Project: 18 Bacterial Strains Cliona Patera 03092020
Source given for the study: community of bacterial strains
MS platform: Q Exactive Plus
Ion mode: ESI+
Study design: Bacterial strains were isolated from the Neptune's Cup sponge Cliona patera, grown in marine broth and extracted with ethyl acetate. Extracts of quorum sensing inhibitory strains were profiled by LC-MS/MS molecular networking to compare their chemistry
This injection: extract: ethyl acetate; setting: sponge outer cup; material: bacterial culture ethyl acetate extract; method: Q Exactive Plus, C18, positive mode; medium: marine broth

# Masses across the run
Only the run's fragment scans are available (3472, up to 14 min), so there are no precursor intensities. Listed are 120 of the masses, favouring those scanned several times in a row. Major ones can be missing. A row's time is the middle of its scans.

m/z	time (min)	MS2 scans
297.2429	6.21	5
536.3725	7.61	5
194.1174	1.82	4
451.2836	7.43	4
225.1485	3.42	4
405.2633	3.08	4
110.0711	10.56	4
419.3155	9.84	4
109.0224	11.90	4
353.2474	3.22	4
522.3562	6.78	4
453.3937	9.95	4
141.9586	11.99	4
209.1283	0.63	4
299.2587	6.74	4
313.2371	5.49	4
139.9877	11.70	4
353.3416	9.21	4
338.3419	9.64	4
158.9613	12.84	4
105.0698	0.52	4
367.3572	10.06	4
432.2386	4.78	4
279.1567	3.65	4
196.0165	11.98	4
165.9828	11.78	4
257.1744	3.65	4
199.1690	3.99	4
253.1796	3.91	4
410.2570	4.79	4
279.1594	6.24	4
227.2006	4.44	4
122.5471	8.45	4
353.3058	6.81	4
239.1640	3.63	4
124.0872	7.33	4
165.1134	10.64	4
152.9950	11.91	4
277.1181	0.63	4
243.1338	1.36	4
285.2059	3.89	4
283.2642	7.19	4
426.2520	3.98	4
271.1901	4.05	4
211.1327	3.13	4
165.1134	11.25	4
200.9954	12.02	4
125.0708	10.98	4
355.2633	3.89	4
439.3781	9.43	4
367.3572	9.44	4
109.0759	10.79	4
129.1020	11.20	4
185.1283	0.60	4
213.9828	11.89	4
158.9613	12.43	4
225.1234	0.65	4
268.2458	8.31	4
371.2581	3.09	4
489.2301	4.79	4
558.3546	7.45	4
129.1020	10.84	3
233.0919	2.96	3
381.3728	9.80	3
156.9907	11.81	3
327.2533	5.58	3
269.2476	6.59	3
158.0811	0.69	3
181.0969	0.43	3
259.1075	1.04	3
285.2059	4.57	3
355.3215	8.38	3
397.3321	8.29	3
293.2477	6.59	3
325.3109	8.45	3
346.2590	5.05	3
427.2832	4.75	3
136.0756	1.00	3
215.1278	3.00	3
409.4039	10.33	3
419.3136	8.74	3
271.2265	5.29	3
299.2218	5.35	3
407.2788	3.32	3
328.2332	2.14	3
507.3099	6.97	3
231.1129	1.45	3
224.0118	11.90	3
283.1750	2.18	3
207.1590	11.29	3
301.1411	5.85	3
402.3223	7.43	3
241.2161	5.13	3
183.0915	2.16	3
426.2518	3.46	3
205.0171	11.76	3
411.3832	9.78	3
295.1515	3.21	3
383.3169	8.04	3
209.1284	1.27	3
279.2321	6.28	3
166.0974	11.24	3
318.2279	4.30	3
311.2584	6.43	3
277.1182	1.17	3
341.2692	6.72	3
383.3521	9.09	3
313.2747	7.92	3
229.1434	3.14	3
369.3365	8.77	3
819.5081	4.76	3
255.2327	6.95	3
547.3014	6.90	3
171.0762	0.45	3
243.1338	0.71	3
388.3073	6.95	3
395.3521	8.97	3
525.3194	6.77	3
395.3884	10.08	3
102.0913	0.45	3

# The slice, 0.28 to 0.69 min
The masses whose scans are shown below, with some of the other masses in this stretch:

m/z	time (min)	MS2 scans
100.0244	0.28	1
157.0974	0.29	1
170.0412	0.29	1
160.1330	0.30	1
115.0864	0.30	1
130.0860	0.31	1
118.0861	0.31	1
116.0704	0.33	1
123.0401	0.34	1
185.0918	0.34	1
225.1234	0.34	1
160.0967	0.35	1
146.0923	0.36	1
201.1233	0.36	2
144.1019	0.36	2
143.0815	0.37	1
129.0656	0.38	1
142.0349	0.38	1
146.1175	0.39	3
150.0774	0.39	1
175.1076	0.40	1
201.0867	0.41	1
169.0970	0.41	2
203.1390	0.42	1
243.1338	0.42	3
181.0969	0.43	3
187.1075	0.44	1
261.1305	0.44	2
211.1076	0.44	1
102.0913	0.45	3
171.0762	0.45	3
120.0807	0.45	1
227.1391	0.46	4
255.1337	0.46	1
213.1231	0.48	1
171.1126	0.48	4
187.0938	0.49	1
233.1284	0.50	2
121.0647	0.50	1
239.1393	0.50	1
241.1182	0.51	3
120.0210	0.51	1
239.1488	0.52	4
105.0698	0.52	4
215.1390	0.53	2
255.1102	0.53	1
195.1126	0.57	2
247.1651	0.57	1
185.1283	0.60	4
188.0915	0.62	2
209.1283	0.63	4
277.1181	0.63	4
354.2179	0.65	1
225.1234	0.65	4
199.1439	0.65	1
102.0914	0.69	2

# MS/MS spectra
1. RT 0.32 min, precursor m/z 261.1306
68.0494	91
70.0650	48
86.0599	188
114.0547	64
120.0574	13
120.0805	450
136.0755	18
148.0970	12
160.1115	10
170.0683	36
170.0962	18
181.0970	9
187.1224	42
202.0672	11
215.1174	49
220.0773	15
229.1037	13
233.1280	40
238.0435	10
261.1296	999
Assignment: Low-mass fragments fit 120.0805 C8H10N+, 114.0547 C5H8NO2+, 86.0599 C4H8NO+, 70.0650 C4H8N+, 68.0494 C4H6N+. Possible markers: 120.0805 (phenylalanine immonium).

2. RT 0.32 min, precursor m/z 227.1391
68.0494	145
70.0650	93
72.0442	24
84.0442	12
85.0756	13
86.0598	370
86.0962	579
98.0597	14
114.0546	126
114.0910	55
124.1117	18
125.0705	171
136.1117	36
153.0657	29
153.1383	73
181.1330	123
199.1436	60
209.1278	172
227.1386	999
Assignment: C11H19N2O3+; most likely C11H18N2O3 as [M+H]+. No structure assigned. Likely class: Carboxylic acids and derivatives.
Structure candidates for C11H18N2O3 [M+H]+, most likely first: CC(C)CC1NC(=O)C2C(O)CCN2C1=O, p=0.27; cyclo(L-Leu-L-4-Hyp), CC(C)CC1NC(=O)C2CC(O)CN2C1=O, p=0.12; cyclo(2-Hydroxy-Pro-Leu), CC(C)CC1NC(=O)C2(O)CCCN2C1=O, p=0.09; CCC(C)C1NC(=O)C2C(O)CCN2C1=O, p=0.06; CC(C)CC1N=C(O)C2CCC(O)N2C1=O, p=0.06; other, p=0.40
Peak formulas, by exact mass: m/z 227.1386 precursor; m/z 209.1278 C11H17N2O2+ (H2O lost); m/z 199.1436 C10H19N2O2+ (CO lost); m/z 181.1330 C10H17N2O+ (CH2O2 lost); m/z 153.1383 C9H17N2+ (C2H2O3 lost); m/z 153.0657 C7H9N2O2+ (C4H10O lost); m/z 136.1117 C9H14N+ (C2H5NO3 lost); m/z 125.0705 C6H9N2O+; m/z 114.0910 C6H12NO+; m/z 114.0546 C5H8NO2+; m/z 86.0962 C5H12N+; m/z 86.0598 C4H8NO+; m/z 72.0442 C3H6NO+; m/z 70.0650 C4H8N+; m/z 68.0494 C4H6N+

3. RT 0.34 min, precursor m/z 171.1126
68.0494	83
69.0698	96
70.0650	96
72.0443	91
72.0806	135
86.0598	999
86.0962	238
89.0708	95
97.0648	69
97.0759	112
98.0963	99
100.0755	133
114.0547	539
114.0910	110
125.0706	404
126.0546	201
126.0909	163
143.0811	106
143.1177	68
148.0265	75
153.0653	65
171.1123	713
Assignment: The ion is C8H15N2O2+.
Peak formulas, by exact mass: m/z 171.1123 precursor; m/z 143.1177 C7H15N2O+ (CO lost); m/z 143.0811 C6H11N2O2+ (C2H4 lost); m/z 126.0909 C7H12NO+ (CH3NO lost); m/z 126.0546 C6H8NO2+ (C2H7N lost); m/z 125.0706 C6H9N2O+ (C2H6O lost); m/z 114.0910 C6H12NO+ (C2H3NO lost); m/z 114.0547 C5H8NO2+ (C3H7N lost); m/z 100.0755 C5H10NO+ (C3H5NO lost); m/z 98.0963 C6H12N+ (C2H3NO2 lost); m/z 97.0759 C5H9N2+ (C3H6O2 lost); m/z 97.0648 C6H9O+ (C2H6N2O lost); m/z 89.0708 C3H9N2O+ (C5H6O lost); m/z 86.0962 C5H12N+ (C3H3NO2 lost); m/z 86.0598 C4H8NO+ (C4H7NO lost); m/z 72.0806 C4H10N+ (C4H5NO2 lost); m/z 72.0443 C3H6NO+ (C5H9NO lost); m/z 70.0650 C4H8N+; m/z 69.0698 C5H9+; m/z 68.0494 C4H6N+

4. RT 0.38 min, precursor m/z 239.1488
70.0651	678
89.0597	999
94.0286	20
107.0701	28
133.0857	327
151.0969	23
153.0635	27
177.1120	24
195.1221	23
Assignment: Low-mass fragments fit 89.0597 C4H9O2+, 70.0651 C4H8N+. Possible markers: 89.0597 (polyethylene glycol unit), 70.0651 (proline immonium).

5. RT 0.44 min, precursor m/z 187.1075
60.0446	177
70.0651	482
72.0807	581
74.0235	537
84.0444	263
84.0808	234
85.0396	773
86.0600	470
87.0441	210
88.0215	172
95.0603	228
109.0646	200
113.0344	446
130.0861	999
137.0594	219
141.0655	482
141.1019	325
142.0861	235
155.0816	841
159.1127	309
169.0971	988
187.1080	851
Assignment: The ion is C8H15N2O3+.
Peak formulas, by exact mass: m/z 187.1080 precursor; m/z 169.0971 C8H13N2O2+ (H2O lost); m/z 159.1127 C7H15N2O2+ (CO lost); m/z 155.0816 C7H11N2O2+ (CH4O lost); m/z 142.0861 C7H12NO2+ (CH3NO lost); m/z 141.1019 C7H13N2O+ (CH2O2 lost); m/z 141.0655 C6H9N2O2+ (C2H6O lost); m/z 130.0861 C6H12NO2+ (C2H3NO lost); m/z 113.0344 C4H5N2O2+ (C4H10O lost); m/z 109.0646 C7H9O+ (CH6N2O2 lost); m/z 95.0603 C5H7N2+ (C3H8O3 lost); m/z 87.0441 C4H7O2+; m/z 86.0600 C4H8NO+; m/z 85.0396 C3H5N2O+; m/z 84.0808 C5H10N+; m/z 84.0444 C4H6NO+; m/z 74.0235 C2H4NO2+; m/z 72.0807 C4H10N+; m/z 70.0651 C4H8N+; m/z 60.0446 C2H6NO+

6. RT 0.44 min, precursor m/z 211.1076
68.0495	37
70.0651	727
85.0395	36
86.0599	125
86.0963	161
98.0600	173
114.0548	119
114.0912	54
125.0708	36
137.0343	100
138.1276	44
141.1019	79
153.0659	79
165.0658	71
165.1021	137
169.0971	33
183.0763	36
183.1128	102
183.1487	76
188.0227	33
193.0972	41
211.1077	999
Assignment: C10H15N2O3+; most likely C10H14N2O3 as [M+H]+. No structure assigned. Likely class: Carboxylic acids and derivatives.
Structure candidates for C10H14N2O3 [M+H]+, most likely first: Cyclic-Pro-hyp, O=C1C2CC(O)CN2C(=O)C2CCCN12, p=0.27; other, p=0.73
Peak formulas, by exact mass: m/z 211.1077 precursor; m/z 193.0972 C10H13N2O2+ (H2O lost); m/z 183.1128 C9H15N2O2+ (CO lost); m/z 183.0763 C8H11N2O3+ (C2H4 lost); m/z 169.0971 C8H13N2O2+ (C2H2O lost); m/z 165.1021 C9H13N2O+ (CH2O2 lost); m/z 165.0658 C8H9N2O2+ (C2H6O lost); m/z 153.0659 C7H9N2O2+ (C3H6O lost); m/z 141.1019 C7H13N2O+ (C3H2O2 lost); m/z 137.0343 C6H5N2O2+ (C4H10O lost); m/z 125.0708 C6H9N2O+ (C4H6O2 lost); m/z 114.0912 C6H12NO+ (C4H3NO2 lost); m/z 114.0548 C5H8NO2+ (C5H7NO lost); m/z 98.0600 C5H8NO+; m/z 86.0963 C5H12N+; m/z 86.0599 C4H8NO+; m/z 85.0395 C3H5N2O+; m/z 70.0651 C4H8N+; m/z 68.0495 C4H6N+

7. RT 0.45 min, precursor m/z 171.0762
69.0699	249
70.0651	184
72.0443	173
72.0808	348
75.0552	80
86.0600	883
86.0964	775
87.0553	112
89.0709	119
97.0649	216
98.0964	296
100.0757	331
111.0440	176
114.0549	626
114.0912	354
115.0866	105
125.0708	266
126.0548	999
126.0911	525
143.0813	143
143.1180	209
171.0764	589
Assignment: The ion is C7H11N2O3+.
Peak formulas, by exact mass: m/z 171.0764 precursor; m/z 143.0813 C6H11N2O2+ (CO lost); m/z 126.0548 C6H8NO2+ (CH3NO lost); m/z 125.0708 C6H9N2O+ (CH2O2 lost); m/z 115.0866 C5H11N2O+ (C2O2 lost); m/z 114.0549 C5H8NO2+ (C2H3NO lost); m/z 111.0440 C6H7O2+ (CH4N2O lost); m/z 100.0757 C5H10NO+ (C2HNO2 lost); m/z 97.0649 C6H9O+ (CH2N2O2 lost); m/z 89.0709 C3H9N2O+ (C4H2O2 lost); m/z 87.0553 C3H7N2O+ (C4H4O2 lost); m/z 86.0600 C4H8NO+ (C3H3NO2 lost); m/z 75.0552 C2H7N2O+ (C5H4O2 lost); m/z 72.0808 C4H10N+ (C3HNO3 lost); m/z 72.0443 C3H6NO+ (C4H5NO2 lost); m/z 70.0651 C4H8N+; m/z 69.0699 C5H9+

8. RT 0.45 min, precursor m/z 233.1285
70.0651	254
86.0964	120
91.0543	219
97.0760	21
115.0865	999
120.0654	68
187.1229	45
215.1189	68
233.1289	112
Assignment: [M+H]+ of C13H16N2O2, probably N-(2-oxopiperidin-3-yl)-2-phenylacetamide, O=C(Cc1ccccc1)NC1CCCNC1=O. Likely class: Carboxylic acids and derivatives.
Structure candidates for C13H16N2O2 [M+H]+, most likely first: N-(2-oxopiperidin-3-yl)-2-phenylacetamide, O=C(Cc1ccccc1)NC1CCCNC1=O, p=0.72; other, p=0.28
Peak formulas, by exact mass: m/z 233.1289 precursor; m/z 215.1189 C13H15N2O+ (H2O lost); m/z 187.1229 C12H15N2+ (CH2O2 lost); m/z 115.0865 C5H11N2O+ (piece *NC1CCCNC1=O); m/z 91.0543 C7H7+ benzyl/tropylium; m/z 86.0964 C5H12N+; m/z 70.0651 C4H8N+

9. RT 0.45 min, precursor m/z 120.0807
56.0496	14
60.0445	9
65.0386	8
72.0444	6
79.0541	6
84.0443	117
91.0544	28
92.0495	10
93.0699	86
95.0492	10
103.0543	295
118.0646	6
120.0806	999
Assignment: The ion is C8H10N+.
Peak formulas, by exact mass: m/z 120.0806 precursor; m/z 103.0543 C8H7+ (NH3 lost); m/z 93.0699 C7H9+ (HCN lost); m/z 91.0544 C7H7+ (CH3N lost); m/z 56.0496 C3H6N+ (C5H4 lost)

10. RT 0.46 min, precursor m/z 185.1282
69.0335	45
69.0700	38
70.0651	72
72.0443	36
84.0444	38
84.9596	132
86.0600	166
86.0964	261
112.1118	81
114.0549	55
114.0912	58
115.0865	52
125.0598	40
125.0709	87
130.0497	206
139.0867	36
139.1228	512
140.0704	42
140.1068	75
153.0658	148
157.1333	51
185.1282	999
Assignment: Tentative composition C9H17N2O2+. May be an in-source fragment.
Peak formulas, by exact mass: m/z 185.1282 precursor; m/z 157.1333 C8H17N2O+ (CO lost); m/z 140.1068 C8H14NO+ (CH3NO lost); m/z 140.0704 C7H10NO2+ (C2H7N lost); m/z 139.1228 C8H15N2+ (CH2O2 lost); m/z 139.0867 C7H11N2O+ (C2H6O lost); m/z 125.0709 C6H9N2O+ (C3H8O lost); m/z 125.0598 C7H9O2+ (C2H8N2 lost); m/z 115.0865 C5H11N2O+ (C4H6O lost); m/z 114.0912 C6H12NO+ (C3H5NO lost); m/z 114.0549 C5H8NO2+ (C4H9N lost); m/z 112.1118 C7H14N+ (C2H3NO2 lost); m/z 86.0964 C5H12N+ (C4H5NO2 lost); m/z 86.0600 C4H8NO+ (C5H9NO lost); m/z 84.0444 C4H6NO+; m/z 72.0443 C3H6NO+; m/z 70.0651 C4H8N+; m/z 69.0700 C5H9+; m/z 69.0335 C4H5O+

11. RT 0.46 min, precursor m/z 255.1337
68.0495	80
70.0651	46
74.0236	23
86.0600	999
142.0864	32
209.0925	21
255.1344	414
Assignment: The ion is C12H19N2O4+.
Peak formulas, by exact mass: m/z 255.1344 precursor; m/z 86.0600 C4H8NO+; m/z 70.0651 C4H8N+; m/z 68.0495 C4H6N+

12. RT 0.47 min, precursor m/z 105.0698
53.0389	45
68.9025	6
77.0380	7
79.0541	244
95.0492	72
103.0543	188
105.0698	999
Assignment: The ion is C8H9+. May be an in-source fragment.
Peak formulas, by exact mass: m/z 105.0698 precursor; m/z 79.0541 C6H7+ (C2H2 lost); m/z 53.0389 C4H5+ (C4H4 lost)

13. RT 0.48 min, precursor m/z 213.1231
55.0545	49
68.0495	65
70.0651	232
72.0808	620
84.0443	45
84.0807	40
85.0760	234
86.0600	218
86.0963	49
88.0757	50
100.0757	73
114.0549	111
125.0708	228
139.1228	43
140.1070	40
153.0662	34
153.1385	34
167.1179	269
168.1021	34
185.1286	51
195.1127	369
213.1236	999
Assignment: The ion is C10H17N2O3+. Likely class: Carboxylic acids and derivatives.
Peak formulas, by exact mass: m/z 213.1236 precursor; m/z 195.1127 C10H15N2O2+ (H2O lost); m/z 185.1286 C9H17N2O2+ (CO lost); m/z 168.1021 C9H14NO2+ (CH3NO lost); m/z 167.1179 C9H15N2O+ (CH2O2 lost); m/z 153.0662 C7H9N2O2+ (C3H8O lost); m/z 140.1070 C8H14NO+ (C2H3NO2 lost); m/z 139.1228 C8H15N2+ (C2H2O3 lost); m/z 125.0708 C6H9N2O+ (C4H8O2 lost); m/z 114.0549 C5H8NO2+ (C5H9NO lost); m/z 100.0757 C5H10NO+; m/z 88.0757 C4H10NO+; m/z 86.0963 C5H12N+; m/z 86.0600 C4H8NO+; m/z 85.0760 C4H9N2+; m/z 84.0807 C5H10N+; m/z 84.0443 C4H6NO+; m/z 72.0808 C4H10N+; m/z 70.0651 C4H8N+; m/z 68.0495 C4H6N+; m/z 55.0545 C4H7+

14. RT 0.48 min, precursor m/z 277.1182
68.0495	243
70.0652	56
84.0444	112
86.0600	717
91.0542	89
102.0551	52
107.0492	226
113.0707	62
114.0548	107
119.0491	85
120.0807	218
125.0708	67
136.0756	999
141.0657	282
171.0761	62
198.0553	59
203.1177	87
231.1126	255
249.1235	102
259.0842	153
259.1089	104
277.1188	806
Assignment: C14H17N2O4+; most likely C14H16N2O4 as [M+H]+. No structure assigned. Likely class: Carboxylic acids and derivatives.
Structure candidates for C14H16N2O4 [M+H]+, most likely first: cyclo(3-Hydroxy-Pro-Tyr), O=C1NC(Cc2ccc(O)cc2)C(=O)N2CC(O)CC12, p=0.14; other, p=0.86
Peak formulas, by exact mass: m/z 277.1188 precursor; m/z 259.1089 C14H15N2O3+ (H2O lost); m/z 259.0842 C14H13NO4+•; m/z 249.1235 C13H17N2O3+ (CO lost); m/z 231.1126 C13H15N2O2+ (CH2O2 lost); m/z 203.1177 C12H15N2O+ (C2H2O3 lost); m/z 198.0553 C12H8NO2+; m/z 171.0761 C7H11N2O3+; m/z 141.0657 C6H9N2O2+; m/z 136.0756 C8H10NO+; m/z 125.0708 C6H9N2O+; m/z 120.0807 C8H10N+; m/z 119.0491 C8H7O+; m/z 114.0548 C5H8NO2+; m/z 113.0707 C5H9N2O+; m/z 107.0492 C7H7O+; m/z 102.0551 C4H8NO2+; m/z 91.0542 C7H7+; m/z 86.0600 C4H8NO+; m/z 84.0444 C4H6NO+; m/z 70.0652 C4H8N+; m/z 68.0495 C4H6N+

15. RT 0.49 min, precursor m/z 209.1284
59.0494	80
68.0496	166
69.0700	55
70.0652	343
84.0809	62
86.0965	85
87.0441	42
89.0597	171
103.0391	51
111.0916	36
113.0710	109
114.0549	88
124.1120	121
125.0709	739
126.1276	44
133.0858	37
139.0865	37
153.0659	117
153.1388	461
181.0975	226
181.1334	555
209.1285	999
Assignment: The ion is C11H17N2O2+.
Peak formulas, by exact mass: m/z 209.1285 precursor; m/z 181.1334 C10H17N2O+ (CO lost); m/z 181.0975 C9H13N2O2+ (C2H4 lost); m/z 153.1388 C9H17N2+ (C2O2 lost); m/z 153.0659 C7H9N2O2+ (C4H8 lost); m/z 139.0865 C7H11N2O+ (C4H6O lost); m/z 126.1276 C8H16N+ (C3HNO2 lost); m/z 125.0709 C6H9N2O+ (C5H8O lost); m/z 124.1120 C8H14N+ (C3H3NO2 lost); m/z 114.0549 C5H8NO2+ (C6H9N lost); m/z 113.0710 C5H9N2O+ (C6H8O lost); m/z 111.0916 C6H11N2+ (C5H6O2 lost); m/z 87.0441 C4H7O2+; m/z 86.0965 C5H12N+; m/z 84.0809 C5H10N+; m/z 70.0652 C4H8N+; m/z 69.0700 C5H9+; m/z 68.0496 C4H6N+; m/z 59.0494 C3H7O+

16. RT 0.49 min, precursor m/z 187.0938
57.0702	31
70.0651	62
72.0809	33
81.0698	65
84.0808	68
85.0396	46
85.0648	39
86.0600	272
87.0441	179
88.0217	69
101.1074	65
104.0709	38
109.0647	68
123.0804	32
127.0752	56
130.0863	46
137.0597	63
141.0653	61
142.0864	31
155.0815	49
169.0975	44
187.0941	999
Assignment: Low-mass fragments fit 142.0864 C7H12NO2+, 141.0653 C6H9N2O2+, 84.0808 C5H10N+, 70.0651 C4H8N+, 57.0702 C4H9+. Possible markers: 84.0808 (lysine or pipecolate immonium), 70.0651 (proline immonium).

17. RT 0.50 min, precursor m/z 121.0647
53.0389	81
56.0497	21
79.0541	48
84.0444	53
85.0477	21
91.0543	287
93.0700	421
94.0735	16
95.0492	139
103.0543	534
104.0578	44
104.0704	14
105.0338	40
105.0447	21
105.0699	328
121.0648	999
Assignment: The ion is C8H9O+.
Peak formulas, by exact mass: m/z 121.0648 precursor; m/z 105.0338 C7H5O+ (CH4 lost); m/z 103.0543 C8H7+ (H2O lost); m/z 95.0492 C6H7O+ (C2H2 lost); m/z 93.0700 C7H9+ (CO lost); m/z 91.0543 C7H7+ (CH2O lost); m/z 79.0541 C6H7+ (C2H2O lost); m/z 53.0389 C4H5+ (C4H4O lost)

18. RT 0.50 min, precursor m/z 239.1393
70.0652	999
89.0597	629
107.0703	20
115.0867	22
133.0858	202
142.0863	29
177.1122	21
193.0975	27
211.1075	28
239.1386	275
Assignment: Tentative composition C12H19N2O3+.
Peak formulas, by exact mass: m/z 239.1386 precursor; m/z 70.0652 C4H8N+

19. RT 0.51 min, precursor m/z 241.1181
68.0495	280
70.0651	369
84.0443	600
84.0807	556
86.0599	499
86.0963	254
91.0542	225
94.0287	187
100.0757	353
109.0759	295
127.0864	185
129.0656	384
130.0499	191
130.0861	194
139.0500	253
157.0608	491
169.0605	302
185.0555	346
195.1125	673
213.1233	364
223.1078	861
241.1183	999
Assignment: The ion is C11H17N2O4+. Likely class: Carboxylic acids and derivatives.
Peak formulas, by exact mass: m/z 241.1183 precursor; m/z 223.1078 C11H15N2O3+ (H2O lost); m/z 213.1233 C10H17N2O3+ (CO lost); m/z 195.1125 C10H15N2O2+ (CH2O2 lost); m/z 185.0555 C7H9N2O4+ (C4H8 lost); m/z 169.0605 C7H9N2O3+ (C4H8O lost); m/z 157.0608 C6H9N2O3+ (C5H8O lost); m/z 139.0500 C6H7N2O2+; m/z 130.0861 C6H12NO2+; m/z 130.0499 C5H8NO3+; m/z 129.0656 C5H9N2O2+; m/z 127.0864 C6H11N2O+; m/z 109.0759 C6H9N2+; m/z 100.0757 C5H10NO+; m/z 94.0287 C5H4NO+; m/z 91.0542 C7H7+; m/z 86.0963 C5H12N+; m/z 86.0599 C4H8NO+; m/z 84.0807 C5H10N+; m/z 84.0443 C4H6NO+; m/z 70.0651 C4H8N+; m/z 68.0495 C4H6N+

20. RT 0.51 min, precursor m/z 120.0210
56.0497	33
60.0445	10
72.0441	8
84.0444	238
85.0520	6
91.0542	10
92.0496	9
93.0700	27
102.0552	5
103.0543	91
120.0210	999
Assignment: C4H7ClNO+; most likely C4H6ClNO as [M+H]+. No structure assigned.
Peak formulas, by exact mass: m/z 120.0210 precursor; m/z 84.0444 C4H6NO+ (HCl lost); m/z 60.0445 C2H6NO+ (C2HCl lost); m/z 56.0497 C3H6N+ (CHClO lost)

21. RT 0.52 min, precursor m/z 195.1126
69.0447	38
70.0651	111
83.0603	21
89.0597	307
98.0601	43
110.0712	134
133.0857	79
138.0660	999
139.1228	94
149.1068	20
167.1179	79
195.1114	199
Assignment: Tentative composition C10H15N2O2+.

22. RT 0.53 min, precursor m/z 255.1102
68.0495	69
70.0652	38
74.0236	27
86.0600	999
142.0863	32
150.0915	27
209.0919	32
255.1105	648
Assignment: C10H20KN2O3+; most likely C10H20N2O3 as [M+K]+. No structure assigned. Another ion of the same compound would help confirm this.
Peak formulas, by exact mass: m/z 255.1105 precursor; m/z 86.0600 C4H8NO+; m/z 68.0495 C4H6N+

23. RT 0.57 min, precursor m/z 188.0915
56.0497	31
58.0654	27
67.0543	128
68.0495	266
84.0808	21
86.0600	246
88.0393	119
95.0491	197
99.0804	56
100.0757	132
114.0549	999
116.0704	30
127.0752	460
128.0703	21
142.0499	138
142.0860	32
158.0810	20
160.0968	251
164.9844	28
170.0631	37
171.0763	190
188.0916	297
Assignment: The ion is C8H14NO4+. Likely class: Carboxylic acids and derivatives.
Peak formulas, by exact mass: m/z 188.0916 precursor; m/z 160.0968 C7H14NO3+ (CO lost); m/z 142.0499 C6H8NO3+ (C2H6O lost); m/z 127.0752 C7H11O2+ (CH3NO2 lost); m/z 114.0549 C5H8NO2+ (C3H6O2 lost); m/z 100.0757 C5H10NO+ (C3H4O3 lost); m/z 99.0804 C6H11O+ (C2H3NO3 lost); m/z 95.0491 C6H7O+ (C2H7NO3 lost); m/z 88.0393 C3H6NO2+; m/z 86.0600 C4H8NO+; m/z 68.0495 C4H6N+; m/z 67.0543 C5H7+

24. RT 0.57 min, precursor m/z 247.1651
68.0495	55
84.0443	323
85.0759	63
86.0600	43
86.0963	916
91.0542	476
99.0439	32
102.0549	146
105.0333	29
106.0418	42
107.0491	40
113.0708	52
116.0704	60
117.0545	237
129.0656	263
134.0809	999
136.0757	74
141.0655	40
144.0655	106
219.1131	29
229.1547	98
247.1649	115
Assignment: C11H23N2O4+; most likely C11H22N2O4 as [M+H]+. No structure assigned. Likely class: Carboxylic acids and derivatives.
Structure candidates for C11H22N2O4 [M+H]+, most likely first: 4-[(2-amino-4-methylpentanoyl)amino]-3-methoxybutanoic acid, COC(CNC(=O)C(N)CC(C)C)CC(=O)O, p=0.11; COC(=O)CC(O)CNC(=O)C(N)CC(C)C (in silico), p=0.04; other, p=0.85
Peak formulas, by exact mass: m/z 247.1649 precursor; m/z 229.1547 C11H21N2O3+ (H2O lost); m/z 144.0655 C6H10NO3+; m/z 136.0757 C8H10NO+; m/z 134.0809 C5H12NO3+; m/z 129.0656 C5H9N2O2+; m/z 117.0545 C5H9O3+; m/z 116.0704 C5H10NO2+; m/z 113.0708 C5H9N2O+; m/z 107.0491 C7H7O+; m/z 102.0549 C4H8NO2+; m/z 91.0542 C7H7+; m/z 86.0963 C5H12N+; m/z 86.0600 C4H8NO+; m/z 85.0759 C4H9N2+; m/z 84.0443 C4H6NO+; m/z 68.0495 C4H6N+

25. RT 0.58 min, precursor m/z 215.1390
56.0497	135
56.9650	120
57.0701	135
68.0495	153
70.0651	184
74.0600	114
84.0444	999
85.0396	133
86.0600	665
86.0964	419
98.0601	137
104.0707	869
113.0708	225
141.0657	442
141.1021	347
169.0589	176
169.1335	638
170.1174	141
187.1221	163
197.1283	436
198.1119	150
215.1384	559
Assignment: C10H19N2O3+; most likely C10H18N2O3 as [M+H]+. No structure assigned.
Structure candidates for C10H18N2O3 [M+H]+, most likely first: CC(C)CC1NC(=O)C(C(C)O)NC1=O, p=0.10; other, p=0.90
Peak formulas, by exact mass: m/z 215.1384 precursor; m/z 198.1119 C10H16NO3+ (NH3 lost); m/z 197.1283 C10H17N2O2+ (H2O lost); m/z 170.1174 C9H16NO2+ (CH3NO lost); m/z 169.1335 C9H17N2O+ (CH2O2 lost); m/z 141.1021 C7H13N2O+ (C3H6O2 lost); m/z 141.0657 C6H9N2O2+ (C4H10O lost); m/z 113.0708 C5H9N2O+; m/z 104.0707 C4H10NO2+; m/z 98.0601 C5H8NO+; m/z 86.0964 C5H12N+; m/z 86.0600 C4H8NO+; m/z 85.0396 C3H5N2O+; m/z 84.0444 C4H6NO+; m/z 74.0600 C3H8NO+; m/z 70.0651 C4H8N+; m/z 68.0495 C4H6N+; m/z 57.0701 C4H9+; m/z 56.0497 C3H6N+

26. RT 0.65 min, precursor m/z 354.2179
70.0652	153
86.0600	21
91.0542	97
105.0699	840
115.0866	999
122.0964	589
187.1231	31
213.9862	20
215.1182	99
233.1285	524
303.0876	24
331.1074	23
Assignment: C21H28N3O2+; most likely C21H27N3O2 as [M+H]+. No structure assigned. Likely class: Carboxylic acids and derivatives.
Structure candidates for C21H27N3O2 [M+H]+, most likely first: NCCCC(NC(=O)Cc1ccccc1)C(=O)NCCc1ccccc1 (in silico), p=0.12; other, p=0.88
Peak formulas, by exact mass: m/z 233.1285 C13H17N2O2+; m/z 215.1182 C13H15N2O+; m/z 122.0964 C8H12N+; m/z 115.0866 C5H11N2O+; m/z 105.0699 C8H9+; m/z 91.0542 C7H7+; m/z 70.0652 C4H8N+

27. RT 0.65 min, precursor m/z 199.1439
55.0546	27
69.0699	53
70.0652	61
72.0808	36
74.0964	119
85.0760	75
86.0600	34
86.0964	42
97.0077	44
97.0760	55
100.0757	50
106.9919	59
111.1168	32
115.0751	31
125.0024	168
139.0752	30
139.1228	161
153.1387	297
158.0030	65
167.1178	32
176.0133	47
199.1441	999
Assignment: Tentative composition C10H19N2O2+.
Peak formulas, by exact mass: m/z 199.1441 precursor; m/z 167.1178 C9H15N2O+ (CH4O lost); m/z 153.1387 C9H17N2+ (CH2O2 lost); m/z 139.1228 C8H15N2+ (C2H4O2 lost); m/z 139.0752 C8H11O2+ (C2H8N2 lost); m/z 115.0751 C6H11O2+ (C4H8N2 lost); m/z 111.1168 C8H15+ (C2H4N2O2 lost); m/z 100.0757 C5H10NO+ (C5H9NO lost); m/z 97.0760 C5H9N2+; m/z 86.0964 C5H12N+; m/z 86.0600 C4H8NO+; m/z 85.0760 C4H9N2+; m/z 74.0964 C4H12N+; m/z 72.0808 C4H10N+; m/z 70.0652 C4H8N+; m/z 69.0699 C5H9+; m/z 55.0546 C4H7+

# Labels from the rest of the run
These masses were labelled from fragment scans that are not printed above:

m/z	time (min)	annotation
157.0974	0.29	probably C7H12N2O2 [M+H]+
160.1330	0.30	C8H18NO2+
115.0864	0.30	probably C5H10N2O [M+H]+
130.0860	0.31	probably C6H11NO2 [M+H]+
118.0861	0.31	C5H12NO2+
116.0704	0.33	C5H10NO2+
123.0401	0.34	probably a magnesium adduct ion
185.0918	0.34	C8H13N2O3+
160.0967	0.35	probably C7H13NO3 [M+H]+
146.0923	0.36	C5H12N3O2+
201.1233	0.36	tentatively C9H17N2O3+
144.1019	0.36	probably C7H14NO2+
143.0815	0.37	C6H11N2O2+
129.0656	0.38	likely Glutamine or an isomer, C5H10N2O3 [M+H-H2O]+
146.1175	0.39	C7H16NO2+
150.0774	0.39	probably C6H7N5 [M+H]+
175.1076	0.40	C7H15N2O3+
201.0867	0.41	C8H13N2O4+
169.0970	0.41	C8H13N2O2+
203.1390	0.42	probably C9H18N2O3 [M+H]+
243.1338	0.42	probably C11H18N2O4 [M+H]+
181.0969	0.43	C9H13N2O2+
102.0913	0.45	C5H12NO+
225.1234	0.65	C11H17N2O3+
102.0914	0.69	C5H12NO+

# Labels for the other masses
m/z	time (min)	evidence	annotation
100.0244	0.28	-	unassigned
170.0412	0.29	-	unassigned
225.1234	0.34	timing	probably [M+H-H2O]+ of the molecule that gives 243.1338 (C11H18N2O4)
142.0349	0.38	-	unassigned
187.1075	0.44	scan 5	C8H15N2O3+
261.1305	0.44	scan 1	unassigned
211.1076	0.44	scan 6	probably C10H14N2O3 [M+H]+
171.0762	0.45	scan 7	C7H11N2O3+
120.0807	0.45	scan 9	C8H10N+
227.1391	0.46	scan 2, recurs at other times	probably C11H18N2O3 [M+H]+ (perhaps background, or a peak's tail)
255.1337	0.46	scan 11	C12H19N2O4+
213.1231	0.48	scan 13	C10H17N2O3+
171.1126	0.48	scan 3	C8H15N2O2+
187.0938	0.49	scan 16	unassigned
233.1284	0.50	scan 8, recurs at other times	likely N-(2-oxopiperidin-3-yl)-2-phenylacetamide, C13H16N2O2 [M+H]+ (perhaps background, or a peak's tail)
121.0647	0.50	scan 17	C8H9O+
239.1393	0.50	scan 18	tentatively C12H19N2O3+
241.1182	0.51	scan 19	C11H17N2O4+
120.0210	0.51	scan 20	probably C4H6ClNO [M+H]+
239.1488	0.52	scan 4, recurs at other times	unassigned (perhaps background, or a peak's tail)
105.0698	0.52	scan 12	C8H9+
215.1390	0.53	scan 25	probably C10H18N2O3 [M+H]+
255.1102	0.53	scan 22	probably C10H20N2O3 [M+K]+
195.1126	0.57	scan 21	tentatively C10H15N2O2+
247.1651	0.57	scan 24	probably C11H22N2O4 [M+H]+
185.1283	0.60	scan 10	tentatively C9H17N2O2+
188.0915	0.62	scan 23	C8H14NO4+
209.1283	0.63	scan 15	C11H17N2O2+
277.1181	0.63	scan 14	probably C14H16N2O4 [M+H]+
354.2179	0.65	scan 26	probably C21H27N3O2 [M+H]+
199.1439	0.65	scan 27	tentatively C10H19N2O2+

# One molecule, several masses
- At 0.42 min, 2 masses probably come from one molecule, C11H18N2O4: 243.1338 [M+H]+ and 225.1234 [M+H-H2O]+.